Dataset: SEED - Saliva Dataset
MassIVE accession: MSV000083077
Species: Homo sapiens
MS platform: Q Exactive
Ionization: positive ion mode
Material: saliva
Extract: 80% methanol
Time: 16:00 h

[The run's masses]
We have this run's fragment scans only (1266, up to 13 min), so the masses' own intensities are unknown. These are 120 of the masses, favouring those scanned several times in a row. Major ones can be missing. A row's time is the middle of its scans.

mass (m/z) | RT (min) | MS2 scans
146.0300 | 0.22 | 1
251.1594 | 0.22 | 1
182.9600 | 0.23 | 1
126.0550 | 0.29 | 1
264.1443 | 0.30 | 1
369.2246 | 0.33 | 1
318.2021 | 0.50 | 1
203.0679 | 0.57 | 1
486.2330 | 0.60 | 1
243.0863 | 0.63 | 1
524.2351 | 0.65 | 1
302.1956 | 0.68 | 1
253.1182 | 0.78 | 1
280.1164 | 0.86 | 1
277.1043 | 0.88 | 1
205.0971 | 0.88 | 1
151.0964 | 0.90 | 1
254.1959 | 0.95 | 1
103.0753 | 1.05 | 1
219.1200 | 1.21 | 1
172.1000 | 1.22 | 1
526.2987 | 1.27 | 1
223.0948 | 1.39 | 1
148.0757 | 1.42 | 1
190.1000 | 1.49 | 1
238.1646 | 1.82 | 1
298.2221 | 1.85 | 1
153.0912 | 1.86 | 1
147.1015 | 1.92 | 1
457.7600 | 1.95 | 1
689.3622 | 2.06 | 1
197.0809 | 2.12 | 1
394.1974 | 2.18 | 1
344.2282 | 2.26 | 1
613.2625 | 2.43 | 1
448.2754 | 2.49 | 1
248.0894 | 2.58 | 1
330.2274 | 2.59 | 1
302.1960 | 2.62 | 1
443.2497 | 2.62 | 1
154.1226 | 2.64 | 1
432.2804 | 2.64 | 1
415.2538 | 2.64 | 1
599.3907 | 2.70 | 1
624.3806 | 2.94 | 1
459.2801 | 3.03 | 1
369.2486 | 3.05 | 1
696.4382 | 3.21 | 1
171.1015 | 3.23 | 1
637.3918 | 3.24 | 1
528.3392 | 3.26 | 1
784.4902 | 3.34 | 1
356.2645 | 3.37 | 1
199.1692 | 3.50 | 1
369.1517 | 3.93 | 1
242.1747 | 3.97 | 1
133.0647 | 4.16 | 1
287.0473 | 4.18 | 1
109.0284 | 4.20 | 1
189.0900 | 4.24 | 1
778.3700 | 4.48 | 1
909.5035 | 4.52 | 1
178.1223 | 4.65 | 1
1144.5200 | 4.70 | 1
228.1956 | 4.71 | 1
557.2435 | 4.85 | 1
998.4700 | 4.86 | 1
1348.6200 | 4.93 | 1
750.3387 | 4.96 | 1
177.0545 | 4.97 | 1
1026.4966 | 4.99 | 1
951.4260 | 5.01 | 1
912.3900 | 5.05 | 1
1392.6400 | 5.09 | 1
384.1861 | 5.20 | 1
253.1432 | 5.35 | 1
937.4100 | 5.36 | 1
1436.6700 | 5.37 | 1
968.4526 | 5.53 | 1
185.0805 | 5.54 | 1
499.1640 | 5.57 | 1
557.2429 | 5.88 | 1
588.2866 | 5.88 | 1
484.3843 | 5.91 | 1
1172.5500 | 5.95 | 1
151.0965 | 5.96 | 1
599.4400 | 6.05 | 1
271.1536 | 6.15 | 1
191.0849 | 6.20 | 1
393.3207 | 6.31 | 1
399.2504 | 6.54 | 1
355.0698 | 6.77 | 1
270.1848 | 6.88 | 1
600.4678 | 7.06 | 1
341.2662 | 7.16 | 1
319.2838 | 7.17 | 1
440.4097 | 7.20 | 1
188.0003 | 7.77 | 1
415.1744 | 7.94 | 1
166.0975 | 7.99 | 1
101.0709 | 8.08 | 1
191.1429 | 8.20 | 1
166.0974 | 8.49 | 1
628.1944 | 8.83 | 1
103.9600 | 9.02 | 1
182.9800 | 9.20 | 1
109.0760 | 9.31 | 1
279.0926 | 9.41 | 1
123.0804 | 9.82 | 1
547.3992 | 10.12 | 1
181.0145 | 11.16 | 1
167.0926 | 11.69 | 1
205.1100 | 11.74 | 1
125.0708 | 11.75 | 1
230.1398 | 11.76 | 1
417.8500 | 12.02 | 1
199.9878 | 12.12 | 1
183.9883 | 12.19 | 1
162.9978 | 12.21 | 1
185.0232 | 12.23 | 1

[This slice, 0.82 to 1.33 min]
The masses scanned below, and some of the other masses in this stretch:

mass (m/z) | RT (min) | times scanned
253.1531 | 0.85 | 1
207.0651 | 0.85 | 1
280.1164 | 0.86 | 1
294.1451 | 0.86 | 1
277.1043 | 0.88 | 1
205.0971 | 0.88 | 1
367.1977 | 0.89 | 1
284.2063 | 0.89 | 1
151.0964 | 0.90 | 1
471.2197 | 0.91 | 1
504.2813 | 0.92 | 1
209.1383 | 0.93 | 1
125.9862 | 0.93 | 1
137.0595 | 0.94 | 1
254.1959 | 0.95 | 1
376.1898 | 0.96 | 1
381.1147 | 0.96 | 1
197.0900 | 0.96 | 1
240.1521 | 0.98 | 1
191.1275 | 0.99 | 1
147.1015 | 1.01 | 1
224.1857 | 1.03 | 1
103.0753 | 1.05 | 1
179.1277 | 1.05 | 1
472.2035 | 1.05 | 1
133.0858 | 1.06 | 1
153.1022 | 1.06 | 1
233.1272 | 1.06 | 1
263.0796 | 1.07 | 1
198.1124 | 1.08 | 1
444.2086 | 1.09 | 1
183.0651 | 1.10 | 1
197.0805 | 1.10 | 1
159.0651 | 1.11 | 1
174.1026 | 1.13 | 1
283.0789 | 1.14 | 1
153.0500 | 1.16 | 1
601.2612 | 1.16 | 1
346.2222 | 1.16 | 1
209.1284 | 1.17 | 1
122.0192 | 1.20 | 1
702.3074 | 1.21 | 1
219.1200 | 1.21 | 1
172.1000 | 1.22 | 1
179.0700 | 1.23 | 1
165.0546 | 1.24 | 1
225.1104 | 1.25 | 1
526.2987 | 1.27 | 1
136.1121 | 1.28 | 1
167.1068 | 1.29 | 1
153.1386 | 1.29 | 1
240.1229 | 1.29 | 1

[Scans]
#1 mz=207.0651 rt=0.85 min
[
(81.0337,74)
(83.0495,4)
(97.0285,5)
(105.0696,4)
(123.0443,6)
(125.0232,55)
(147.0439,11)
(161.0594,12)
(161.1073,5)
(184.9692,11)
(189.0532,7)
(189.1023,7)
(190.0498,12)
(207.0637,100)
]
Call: Neutral losses: CH2O2 to 161.0594, C2H4O2 to 147.0439. Candidate ion formulas, none certain: C11H11O4+ 0.95. Under C11H11O4+: fragment formulas: 161.0594 C10H9O2+, 147.0439 C9H7O2+, 125.0232 C6H5O3+, 123.0443 C7H7O2+, 105.0696 C8H9+, 97.0285 C5H5O2+, 83.0495 C5H7O+, 81.0337 C5H5O+. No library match.

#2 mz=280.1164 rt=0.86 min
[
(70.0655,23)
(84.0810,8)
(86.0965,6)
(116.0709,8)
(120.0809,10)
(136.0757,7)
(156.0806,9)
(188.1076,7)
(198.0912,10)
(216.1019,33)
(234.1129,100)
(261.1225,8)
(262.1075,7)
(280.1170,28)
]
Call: Ion C14H18NO5+, likely [M+H]+ of C14H17NO5; structure open. Estimated probability 0.73.
Fragment ions: 280.1170 C14H18NO5+ (precursor) | 262.1075 C14H16NO4+ (H2O lost) | 234.1129 C13H16NO3+ (CH2O2 lost) | 216.1019 C13H14NO2+ (CH2O2 + H2O lost) | 198.0912 C13H12NO+ | 188.1076 C12H14NO+ (C2H4O4 lost) | 156.0806 C11H10N+ | 136.0757 C8H10NO+ | 120.0809 C8H10N+ | 116.0709 C5H10NO2+ | 86.0965 C5H12N+ | 84.0810 C5H10N+ | 70.0655 C4H8N+

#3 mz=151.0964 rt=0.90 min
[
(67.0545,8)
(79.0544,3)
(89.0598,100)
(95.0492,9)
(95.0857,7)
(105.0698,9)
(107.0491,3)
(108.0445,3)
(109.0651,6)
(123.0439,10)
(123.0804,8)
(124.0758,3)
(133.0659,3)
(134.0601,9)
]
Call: Ion C6H15O4+, likely [M+H]+ of C6H14O4; structure open. Estimated probability 0.91.
Chance of each structure for C6H14O4 [M+H]+: Triethylene glycol, OCCOCCOCCO 0.29 | not listed 0.71
Fragment ions: 89.0598 C4H9O2+ (C2H6O2 lost) | 67.0545 C5H7+

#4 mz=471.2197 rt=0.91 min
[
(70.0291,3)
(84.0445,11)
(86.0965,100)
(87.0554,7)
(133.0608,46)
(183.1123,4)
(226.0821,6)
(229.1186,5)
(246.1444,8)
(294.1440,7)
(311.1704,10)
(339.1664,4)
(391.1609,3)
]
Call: Ion C19H31N6O8+, likely [M+H]+ of C19H30N6O8; structure open. Estimated probability 0.99. Likely class: Polypeptides.
Chance of each structure for C19H30N6O8 [M+H]+: CC(C)CC(NC(=O)C(CC(N)=O)NC(=O)C1CCC(=O)N1)C(=O)NC(CC(N)=O)C(=O)O (in silico) 0.20 | not listed 0.80
Fragment ions: 339.1664 C15H23N4O5+ | 294.1440 C14H20N3O4+ | 246.1444 C10H20N3O4+ | 226.0821 C9H12N3O4+ | 133.0608 C4H9N2O3+ | 87.0554 C3H7N2O+ | 86.0965 C5H12N+ | 84.0445 C4H6NO+

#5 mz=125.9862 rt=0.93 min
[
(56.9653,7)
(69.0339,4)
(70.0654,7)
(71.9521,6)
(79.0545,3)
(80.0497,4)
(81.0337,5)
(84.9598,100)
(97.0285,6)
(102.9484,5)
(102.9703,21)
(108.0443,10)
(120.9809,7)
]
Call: Likely calcium adduct ion: CaC3H4NO2+. Estimated probability 0.65.

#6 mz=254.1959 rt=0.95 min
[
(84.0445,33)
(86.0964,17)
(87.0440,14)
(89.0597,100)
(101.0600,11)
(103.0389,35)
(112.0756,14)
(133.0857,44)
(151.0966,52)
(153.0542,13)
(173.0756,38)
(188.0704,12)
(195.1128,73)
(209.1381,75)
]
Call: Tentative composition C11H28NO5+. Estimated probability 0.75. Likely class: Organooxygen compounds. A better scan would help confirm this.
Fragment ions: 209.1381 C9H21O5+ (C2H7N lost) | 151.0966 C6H15O4+ | 133.0857 C6H13O3+ | 103.0389 C4H7O3+ | 101.0600 C5H9O2+ | 89.0597 C4H9O2+ | 87.0440 C4H7O2+

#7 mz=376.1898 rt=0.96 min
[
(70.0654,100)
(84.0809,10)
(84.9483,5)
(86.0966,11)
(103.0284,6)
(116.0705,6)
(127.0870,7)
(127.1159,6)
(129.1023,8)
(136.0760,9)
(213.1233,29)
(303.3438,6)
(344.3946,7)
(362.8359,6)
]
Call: Tentative composition C16H30N3O5S+. Estimated probability 0.70. Likely class: Carboxylic acids and derivatives.
Fragment ions: 213.1233 C10H17N2O3+ | 136.0760 C8H10NO+ | 129.1023 C6H13N2O+ | 127.0870 C6H11N2O+ | 116.0705 C5H10NO2+ | 86.0966 C5H12N+ | 84.0809 C5H10N+ | 70.0654 C4H8N+

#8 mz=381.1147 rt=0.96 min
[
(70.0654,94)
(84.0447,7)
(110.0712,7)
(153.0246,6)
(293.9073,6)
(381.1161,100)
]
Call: Small ions: 110.0712 C5H8N3+, 84.0447 C4H6NO+, 70.0654 C4H8N+. Often a marker: 70.0654 (proline immonium); isomers are possible. Candidate ion formulas, none certain: C17H22ClN4O2S+ 0.23. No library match.

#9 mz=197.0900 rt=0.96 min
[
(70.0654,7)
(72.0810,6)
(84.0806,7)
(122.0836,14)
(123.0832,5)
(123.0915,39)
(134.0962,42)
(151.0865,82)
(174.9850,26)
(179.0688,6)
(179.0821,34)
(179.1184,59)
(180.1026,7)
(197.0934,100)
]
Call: Ion C9H13N2O3+, likely [M+H]+ of C9H12N2O3; structure open. Estimated probability 0.77.
Fragment ions: 197.0934 C9H13N2O3+ (precursor) | 179.0821 C9H11N2O2+ (H2O lost) | 151.0865 C8H11N2O+ (CH2O2 lost) | 123.0915 C7H11N2+ (C2H2O3 lost) | 122.0836 C7H10N2+• | 84.0806 C5H10N+ | 72.0810 C4H10N+ | 70.0654 C4H8N+

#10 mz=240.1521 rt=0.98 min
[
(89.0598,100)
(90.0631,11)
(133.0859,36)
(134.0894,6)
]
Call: [M+H]+ of C10H22O6, probably pentaethylene glycol, OCCOCCOCCOCCOCCO. Estimated probability 0.74. Likely class: Organooxygen compounds. What was isolated is the M+1 isotope of that ion.

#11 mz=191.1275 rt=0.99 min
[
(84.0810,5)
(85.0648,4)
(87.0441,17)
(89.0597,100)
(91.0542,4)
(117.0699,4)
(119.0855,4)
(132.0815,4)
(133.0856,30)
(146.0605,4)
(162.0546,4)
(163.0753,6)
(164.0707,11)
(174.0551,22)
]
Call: Composition C9H19O4+; not identified further. Estimated probability 1.00.
Chance of each structure for C9H18O4 [M+H]+: 2-[2-(2-prop-1-en-2-yloxyethoxy)ethoxy]ethanol, C=C(C)OCCOCCOCCO 0.14 | 2,2-dimethyl-1,3,6,9-tetraoxacycloundecane, CC1(C)OCCOCCOCCO1 0.12 | 2-methyl-1,4,7,10-tetraoxacyclododecane, CC1COCCOCCOCCO1 0.04 | not listed 0.70
Fragment ions: 133.0856 C6H13O3+ (C3H6O lost) | 91.0542 C7H7+ | 89.0597 C4H9O2+ | 87.0441 C4H7O2+ | 85.0648 C5H9O+

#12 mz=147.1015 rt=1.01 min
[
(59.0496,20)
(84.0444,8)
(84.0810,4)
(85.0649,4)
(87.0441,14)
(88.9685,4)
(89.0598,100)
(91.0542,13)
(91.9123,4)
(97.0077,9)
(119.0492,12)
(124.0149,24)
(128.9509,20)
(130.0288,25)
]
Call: Ion C7H15O3+, likely [M+H]+ of C7H14O3; structure open. Estimated probability 0.73.
Chance of each structure for C7H14O3 [M+H]+: 2-(2-prop-1-en-2-yloxyethoxy)ethanol, C=C(C)OCCOCCO 0.09 | 2-(2-prop-2-enoxyethoxy)ethanol, C=CCOCCOCCO 0.09 | 1,4,7-trioxecane, C1COCCOCCOC1 0.04 | 2,2-dimethyl-1,3,6-trioxocane, CC1(C)OCCOCCO1 0.04 | not listed 0.74
Fragment ions: 89.0598 C4H9O2+ (C3H6O lost) | 87.0441 C4H7O2+ (C3H8O lost) | 59.0496 C3H7O+ (C4H8O2 lost)

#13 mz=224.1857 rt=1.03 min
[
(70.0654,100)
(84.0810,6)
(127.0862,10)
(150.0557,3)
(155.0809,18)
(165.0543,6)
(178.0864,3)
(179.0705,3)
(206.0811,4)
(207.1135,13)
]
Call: Tentative composition C10H26NO4+. A better scan would help confirm this. Estimated probability 0.71.
Chance of each structure for C10H22O4 [M+NH4]+: Triethylene glycol monobutyl ether, CCCCOCCOCCOCCO 0.10 | not listed 0.90
Fragment ions: 84.0810 C5H10N+ | 70.0654 C4H8N+

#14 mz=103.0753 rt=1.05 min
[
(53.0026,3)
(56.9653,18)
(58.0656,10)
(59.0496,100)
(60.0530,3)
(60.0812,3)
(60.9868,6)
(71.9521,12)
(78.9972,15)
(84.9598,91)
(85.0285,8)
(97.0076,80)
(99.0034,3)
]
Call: Composition C5H11O2+; not identified further. Much of the strong signal is not assigned to this ion.

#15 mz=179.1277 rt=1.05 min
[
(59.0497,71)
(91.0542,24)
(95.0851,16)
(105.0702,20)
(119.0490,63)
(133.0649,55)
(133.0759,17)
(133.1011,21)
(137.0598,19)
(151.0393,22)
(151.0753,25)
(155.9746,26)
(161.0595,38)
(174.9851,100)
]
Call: Composition C8H19O4+; not identified further. A better scan would help confirm this.

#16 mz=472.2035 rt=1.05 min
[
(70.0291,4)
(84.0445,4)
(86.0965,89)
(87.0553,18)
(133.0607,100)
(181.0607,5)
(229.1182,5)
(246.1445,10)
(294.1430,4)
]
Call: Tentative composition C19H30N5O9+. Estimated probability 0.61.
Chance of each structure for C19H29N5O9 [M+H]+: CC(C)CC(NC(=O)C(CC(=O)O)NC(=O)C1CCC(=O)N1)C(=O)NC(CC(N)=O)C(=O)O (in silico) 0.15 | not listed 0.85
Fragment ions: 246.1445 C10H20N3O4+ | 229.1182 C10H17N2O4+ | 181.0607 C8H9N2O3+ | 133.0607 C4H9N2O3+ | 87.0553 C3H7N2O+ | 86.0965 C5H12N+ | 70.0291 C3H4NO+

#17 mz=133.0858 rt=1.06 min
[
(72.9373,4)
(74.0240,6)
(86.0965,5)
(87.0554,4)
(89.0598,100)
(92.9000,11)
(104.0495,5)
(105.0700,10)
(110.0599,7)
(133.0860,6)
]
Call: [M+H]+ of C6H12O3; a weak lead is Paraldehyde, CC1OC(C)OC(C)O1 or something close to it. Estimated probability 0.51.
Chance of each structure for C6H12O3 [M+H]+: Paraldehyde, CC1OC(C)OC(C)O1 0.16 | 9-Crown-3, C1COCCOCCO1 0.16 | not listed 0.68
Fragment ions: 133.0860 C6H13O3+ (precursor) | 89.0598 C4H9O2+ (C2H4O lost)

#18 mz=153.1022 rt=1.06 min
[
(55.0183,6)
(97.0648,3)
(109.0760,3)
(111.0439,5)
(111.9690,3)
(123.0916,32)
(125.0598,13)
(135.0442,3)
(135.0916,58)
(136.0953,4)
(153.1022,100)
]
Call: Composition C8H13N2O+; not identified further. Estimated probability 0.98.
Chance of each structure for C8H12N2O [M+H]+: 2-(3,6-dimethylpyrazin-2-yl)ethanol, Cc1cnc(C)c(CCO)n1 0.12 | Cc1cnc(CCO)c(C)n1 (in silico) 0.04 | not listed 0.84
Fragment ions: 153.1022 C8H13N2O+ (precursor) | 135.0916 C8H11N2+ (H2O lost) | 123.0916 C7H11N2+ (CH2O lost) | 109.0760 C6H9N2+ (C2H4O lost) | 97.0648 C6H9O+ (C2H4N2 lost) | 55.0183 C3H3O+ (C5H10N2 lost)

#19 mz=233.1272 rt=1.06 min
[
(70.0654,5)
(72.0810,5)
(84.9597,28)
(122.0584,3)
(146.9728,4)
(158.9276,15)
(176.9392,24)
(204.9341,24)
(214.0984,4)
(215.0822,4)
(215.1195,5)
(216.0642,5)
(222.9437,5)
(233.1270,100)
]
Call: Small ions: 72.0810 C4H10N+, 70.0654 C4H8N+. Often a marker: 70.0654 (proline immonium); isomers are possible. No confident formula. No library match.

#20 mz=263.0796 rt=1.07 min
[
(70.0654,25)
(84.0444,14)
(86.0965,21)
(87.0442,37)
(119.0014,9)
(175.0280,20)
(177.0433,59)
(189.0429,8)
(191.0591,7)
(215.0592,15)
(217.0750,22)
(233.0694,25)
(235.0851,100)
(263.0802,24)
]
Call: Likely metal adduct ion. Estimated probability 0.70.

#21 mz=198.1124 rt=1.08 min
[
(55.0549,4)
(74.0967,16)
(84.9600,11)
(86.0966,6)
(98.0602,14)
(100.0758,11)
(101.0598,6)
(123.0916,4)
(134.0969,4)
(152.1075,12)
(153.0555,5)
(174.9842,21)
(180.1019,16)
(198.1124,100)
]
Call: Composition C10H16NO3+; not identified further. Estimated probability 0.99.
Fragment ions: 198.1124 C10H16NO3+ (precursor) | 180.1019 C10H14NO2+ (H2O lost) | 153.0555 C8H9O3+ (C2H7N lost) | 152.1075 C9H14NO+ (CH2O2 lost) | 134.0969 C9H12N+ (CH2O2 + H2O lost) | 101.0598 C5H9O2+ (C5H7NO lost) | 100.0758 C5H10NO+ (C5H6O2 lost) | 98.0602 C5H8NO+ | 86.0966 C5H12N+ | 74.0967 C4H12N+ | 55.0549 C4H7+

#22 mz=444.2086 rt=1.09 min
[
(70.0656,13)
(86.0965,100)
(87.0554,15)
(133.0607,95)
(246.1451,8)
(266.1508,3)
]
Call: Ion C18H30N5O8+, likely [M+H]+ of C18H29N5O8; structure open. Estimated probability 0.87.
Chance of each structure for C18H29N5O8 [M+H]+: CC(C)CC(NC(=O)C(CO)NC(=O)C1CCC(=O)N1)C(=O)NC(CC(N)=O)C(=O)O (in silico) 0.16 | not listed 0.84
Fragment ions: 246.1451 C10H20N3O4+ | 133.0607 C4H9N2O3+ | 87.0554 C3H7N2O+ | 86.0965 C5H12N+ | 70.0656 C4H8N+

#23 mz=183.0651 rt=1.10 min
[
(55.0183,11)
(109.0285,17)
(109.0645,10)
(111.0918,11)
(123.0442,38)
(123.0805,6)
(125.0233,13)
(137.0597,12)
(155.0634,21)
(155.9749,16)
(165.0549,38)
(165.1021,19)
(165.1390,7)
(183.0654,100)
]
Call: Ion C9H11O4+, likely [M+H]+ of C9H10O4; structure open. Estimated probability 0.90.
Fragment ions: 183.0654 C9H11O4+ (precursor) | 165.0549 C9H9O3+ (H2O lost) | 137.0597 C8H9O2+ (CH2O2 lost) | 125.0233 C6H5O3+ (C3H6O lost) | 123.0442 C7H7O2+ (C2H4O2 lost) | 109.0645 C7H9O+ (C2H2O3 lost) | 109.0285 C6H5O2+ (C3H6O2 lost) | 55.0183 C3H3O+

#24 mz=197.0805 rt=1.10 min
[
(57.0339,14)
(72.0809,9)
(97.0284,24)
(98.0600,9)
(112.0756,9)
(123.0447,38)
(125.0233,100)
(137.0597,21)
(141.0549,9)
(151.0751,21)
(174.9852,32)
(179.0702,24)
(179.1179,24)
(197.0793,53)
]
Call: Neutral losses: H2O to 179.0702, CH2O2 to 151.0751, C2H4O2 to 137.0597. Small ions: 141.0549 C7H9O3+, 125.0233 C6H5O3+, 123.0447 C7H7O2+, 97.0284 C5H5O2+, 57.0339 C3H5O+. No confident formula. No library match.

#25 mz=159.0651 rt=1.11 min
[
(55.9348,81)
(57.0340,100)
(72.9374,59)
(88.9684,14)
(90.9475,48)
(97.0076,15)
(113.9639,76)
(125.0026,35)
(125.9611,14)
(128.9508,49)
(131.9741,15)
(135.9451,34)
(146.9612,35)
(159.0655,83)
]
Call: Tentative composition C7H11O4+. A better scan would help confirm this. Much of the strong signal is not assigned to this ion.

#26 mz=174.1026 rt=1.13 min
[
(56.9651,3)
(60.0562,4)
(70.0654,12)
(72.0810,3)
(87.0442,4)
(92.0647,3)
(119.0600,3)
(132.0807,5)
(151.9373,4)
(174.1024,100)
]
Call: Ion C10H12N3+, likely [M+H]+ of C10H11N3; structure open. Estimated probability 0.94.
Chance of each structure for C10H11N3 [M+H]+: 2-(1,5-dimethylimidazol-2-yl)pyridine, Cc1cnc(-c2ccccn2)n1C 0.12 | 1-[(Z)-3-phenylprop-2-enylidene]guanidine, N=C(N)N=CC=Cc1ccccc1 0.06 | 3-(1,5-dimethylimidazol-2-yl)pyridine, Cc1cnc(-c2cccnc2)n1C 0.05 | not listed 0.77
Fragment ions: 174.1024 C10H12N3+ (precursor) | 132.0807 C9H10N+ (CH2N2 lost) | 119.0600 C7H7N2+ (C3H5N lost) | 70.0654 C4H8N+

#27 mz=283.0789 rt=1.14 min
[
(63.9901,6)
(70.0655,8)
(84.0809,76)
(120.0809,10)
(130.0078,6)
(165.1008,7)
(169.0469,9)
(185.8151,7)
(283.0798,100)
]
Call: Small ions: 120.0809 C8H10N+, 70.0655 C4H8N+. No confident formula. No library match.

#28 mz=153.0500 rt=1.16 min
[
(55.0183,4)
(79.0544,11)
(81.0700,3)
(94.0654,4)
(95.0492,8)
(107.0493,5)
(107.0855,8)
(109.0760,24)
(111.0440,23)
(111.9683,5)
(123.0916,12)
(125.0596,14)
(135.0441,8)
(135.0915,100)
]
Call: Small ions: 79.0544 C6H7+. No confident formula. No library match.

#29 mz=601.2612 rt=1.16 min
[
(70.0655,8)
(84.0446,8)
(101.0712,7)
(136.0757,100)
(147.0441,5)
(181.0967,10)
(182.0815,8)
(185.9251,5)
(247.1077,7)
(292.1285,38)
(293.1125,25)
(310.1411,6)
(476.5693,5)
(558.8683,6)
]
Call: Ion C28H37N6O9+, likely [M+H]+ of C28H36N6O9; structure open. Estimated probability 0.97. Likely class: Polypeptides.
Chance of each structure for C28H36N6O9 [M+H]+: NC(=O)CCC(NC(=O)C(N)Cc1ccc(O)cc1)C(=O)NC(CCC(N)=O)C(=O)NC(Cc1ccc(O)cc1)C(=O)O (in silico) 0.22 | not listed 0.78
Fragment ions: 293.1125 C14H17N2O5+ | 292.1285 C14H18N3O4+ | 247.1077 C13H15N2O3+ | 182.0815 C9H12NO3+ | 181.0967 C9H13N2O2+ | 147.0441 C9H7O2+ | 136.0757 C8H10NO+ | 101.0712 C4H9N2O+ | 84.0446 C4H6NO+ | 70.0655 C4H8N+

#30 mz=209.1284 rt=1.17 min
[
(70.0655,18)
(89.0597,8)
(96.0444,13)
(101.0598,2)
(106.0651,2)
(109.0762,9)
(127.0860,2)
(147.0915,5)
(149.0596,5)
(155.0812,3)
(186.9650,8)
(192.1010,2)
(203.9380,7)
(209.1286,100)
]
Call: Composition C11H17N2O2+; not identified further. Estimated probability 0.95.
Fragment ions: 209.1286 C11H17N2O2+ (precursor) | 155.0812 C7H11N2O2+ (C4H6 lost) | 149.0596 C9H9O2+ (C2H8N2 lost) | 147.0915 C9H11N2+ (C2H6O2 lost) | 127.0860 C6H11N2O+ (C5H6O lost) | 109.0762 C6H9N2+ | 106.0651 C7H8N+ | 101.0598 C5H9O2+ | 96.0444 C5H6NO+ | 70.0655 C4H8N+

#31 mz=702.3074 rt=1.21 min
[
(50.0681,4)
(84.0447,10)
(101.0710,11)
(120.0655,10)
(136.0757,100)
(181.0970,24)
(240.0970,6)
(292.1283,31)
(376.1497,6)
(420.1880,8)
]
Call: Ion C32H44N7O11+, likely [M+H]+ of C32H43N7O11; structure open. Estimated probability 0.97. Likely class: Polypeptides.
Chance of each structure for C32H43N7O11 [M+H]+: CC(O)C(NC(=O)C(Cc1ccc(O)cc1)NC(=O)C(CCC(N)=O)NC(=O)C(CCC(N)=O)NC(=O)C(N)Cc1ccc(O)cc1)C(=O)O (in silico) 0.22 | not listed 0.78
Fragment ions: 376.1497 C18H22N3O6+ | 292.1283 C14H18N3O4+ | 181.0970 C9H13N2O2+ | 136.0757 C8H10NO+ | 120.0655 C4H10NO3+ | 101.0710 C4H9N2O+ | 84.0447 C4H6NO+

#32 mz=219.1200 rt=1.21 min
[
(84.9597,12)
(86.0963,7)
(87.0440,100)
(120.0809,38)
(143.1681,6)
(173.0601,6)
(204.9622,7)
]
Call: Small ions: 120.0809 C8H10N+, 86.0963 C5H12N+. Often a marker: 120.0809 (phenylalanine immonium); isomers are possible. No confident formula. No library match.

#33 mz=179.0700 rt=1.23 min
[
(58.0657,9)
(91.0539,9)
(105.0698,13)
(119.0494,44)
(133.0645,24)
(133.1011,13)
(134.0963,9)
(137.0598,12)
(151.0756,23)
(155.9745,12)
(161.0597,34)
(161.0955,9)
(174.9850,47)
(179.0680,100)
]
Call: Neutral losses: H2O to 161.0597, CO to 151.0756, CH2O2 to 133.0645, C2H4O2 to 119.0494. Small ions: 105.0698 C8H9+, 91.0539 C7H7+, 58.0657 C3H8N+. Often a marker: 91.0539 (benzyl or tropylium); isomers are possible. No confident formula. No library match.

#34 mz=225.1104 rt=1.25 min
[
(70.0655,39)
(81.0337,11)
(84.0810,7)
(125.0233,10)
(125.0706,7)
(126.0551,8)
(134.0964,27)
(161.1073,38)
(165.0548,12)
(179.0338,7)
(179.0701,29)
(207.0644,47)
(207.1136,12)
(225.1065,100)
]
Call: Small ions: 161.1073 C10H13N2+, 134.0964 C9H12N+, 125.0233 C6H5O3+, 84.0810 C5H10N+, 81.0337 C5H5O+, 70.0655 C4H8N+. Often a marker: 84.0810 (lysine or pipecolate immonium), 70.0655 (proline immonium); isomers are possible. No confident formula. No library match.

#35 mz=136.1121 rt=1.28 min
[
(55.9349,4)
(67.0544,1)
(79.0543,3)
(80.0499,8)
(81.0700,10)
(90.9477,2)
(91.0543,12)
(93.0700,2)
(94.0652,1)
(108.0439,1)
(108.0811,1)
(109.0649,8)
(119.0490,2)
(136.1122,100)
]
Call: Composition C9H14N+; not identified further. Estimated probability 0.99.
Fragment ions: 136.1122 C9H14N+ (precursor) | 108.0811 C7H10N+ (C2H4 lost) | 94.0652 C6H8N+ (C3H6 lost) | 93.0700 C7H9+ (C2H5N lost) | 91.0543 C7H7+ (C2H7N lost) | 81.0700 C6H9+ (C3H5N lost) | 80.0499 C5H6N+ (C4H8 lost) | 79.0543 C6H7+ (C3H7N lost) | 67.0544 C5H7+ (C4H7N lost)

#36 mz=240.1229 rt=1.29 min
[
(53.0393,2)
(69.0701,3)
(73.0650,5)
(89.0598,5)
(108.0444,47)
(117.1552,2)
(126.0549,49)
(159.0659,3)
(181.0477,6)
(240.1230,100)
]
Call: Composition C12H18NO4+; not identified further. Estimated probability 1.00.
Fragment ions: 240.1230 C12H18NO4+ (precursor) | 159.0659 C7H11O4+ (C5H7N lost) | 126.0549 C6H8NO2+ | 108.0444 C6H6NO+ | 89.0598 C4H9O2+ | 73.0650 C4H9O+ | 69.0701 C5H9+ | 53.0393 C4H5+

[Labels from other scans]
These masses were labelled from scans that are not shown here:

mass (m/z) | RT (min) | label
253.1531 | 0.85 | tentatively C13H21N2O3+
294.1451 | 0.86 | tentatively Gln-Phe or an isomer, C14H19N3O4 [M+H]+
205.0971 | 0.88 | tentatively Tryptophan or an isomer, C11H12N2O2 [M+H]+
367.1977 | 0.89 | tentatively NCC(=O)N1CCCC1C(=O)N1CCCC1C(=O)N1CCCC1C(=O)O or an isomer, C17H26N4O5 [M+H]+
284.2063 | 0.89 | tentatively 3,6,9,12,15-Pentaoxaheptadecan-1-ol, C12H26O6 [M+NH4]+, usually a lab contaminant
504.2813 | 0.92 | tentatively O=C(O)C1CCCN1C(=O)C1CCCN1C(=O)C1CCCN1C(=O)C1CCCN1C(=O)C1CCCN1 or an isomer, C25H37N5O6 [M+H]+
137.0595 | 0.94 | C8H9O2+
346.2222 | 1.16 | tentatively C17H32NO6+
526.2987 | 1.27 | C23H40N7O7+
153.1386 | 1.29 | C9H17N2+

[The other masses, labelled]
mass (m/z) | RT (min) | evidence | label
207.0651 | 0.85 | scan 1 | not assigned
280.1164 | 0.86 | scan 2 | probably C14H17NO5 [M+H]+
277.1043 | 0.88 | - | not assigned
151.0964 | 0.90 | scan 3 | probably C6H14O4 [M+H]+
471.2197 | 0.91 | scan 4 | probably C19H30N6O8 [M+H]+
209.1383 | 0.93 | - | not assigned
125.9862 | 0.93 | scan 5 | probably a calcium adduct ion
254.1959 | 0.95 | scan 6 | tentatively C11H28NO5+
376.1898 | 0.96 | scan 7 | tentatively C16H30N3O5S+
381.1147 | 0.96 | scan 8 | not assigned
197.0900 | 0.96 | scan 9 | probably C9H12N2O3 [M+H]+
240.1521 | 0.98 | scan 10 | perhaps an isotope peak of C10H23O6+
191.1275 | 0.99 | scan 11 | C9H19O4+
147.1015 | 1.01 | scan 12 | probably C7H14O3 [M+H]+
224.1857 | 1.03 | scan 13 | tentatively C10H26NO4+
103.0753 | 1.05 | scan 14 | probably C5H11O2+ (the spectrum may be mixed)
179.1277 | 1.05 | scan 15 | probably C8H19O4+
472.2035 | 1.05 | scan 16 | tentatively C19H30N5O9+
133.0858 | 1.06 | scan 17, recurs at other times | tentatively Paraldehyde or an isomer, C6H12O3 [M+H]+ (perhaps background, or a peak's tail)
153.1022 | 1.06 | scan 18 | C8H13N2O+
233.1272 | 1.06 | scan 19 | not assigned
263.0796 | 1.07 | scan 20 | probably a metal adduct ion
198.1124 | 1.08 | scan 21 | C10H16NO3+
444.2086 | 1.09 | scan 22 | probably C18H29N5O8 [M+H]+
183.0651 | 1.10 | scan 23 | probably C9H10O4 [M+H]+
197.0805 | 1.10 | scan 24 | not assigned
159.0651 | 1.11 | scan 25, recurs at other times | tentatively C7H11O4+ (the spectrum may be mixed) (perhaps background, or a peak's tail)
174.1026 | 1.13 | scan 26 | probably C10H11N3 [M+H]+
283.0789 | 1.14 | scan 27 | not assigned
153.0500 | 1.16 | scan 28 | not assigned
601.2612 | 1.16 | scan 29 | probably C28H36N6O9 [M+H]+
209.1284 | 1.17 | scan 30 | C11H17N2O2+
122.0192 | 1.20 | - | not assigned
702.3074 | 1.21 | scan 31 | probably C32H43N7O11 [M+H]+
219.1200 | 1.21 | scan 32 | not assigned
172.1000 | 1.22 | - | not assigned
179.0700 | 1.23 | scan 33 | not assigned
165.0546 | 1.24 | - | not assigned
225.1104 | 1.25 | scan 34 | not assigned
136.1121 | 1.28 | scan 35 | C9H14N+
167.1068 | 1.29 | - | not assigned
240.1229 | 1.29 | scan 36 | C12H18NO4+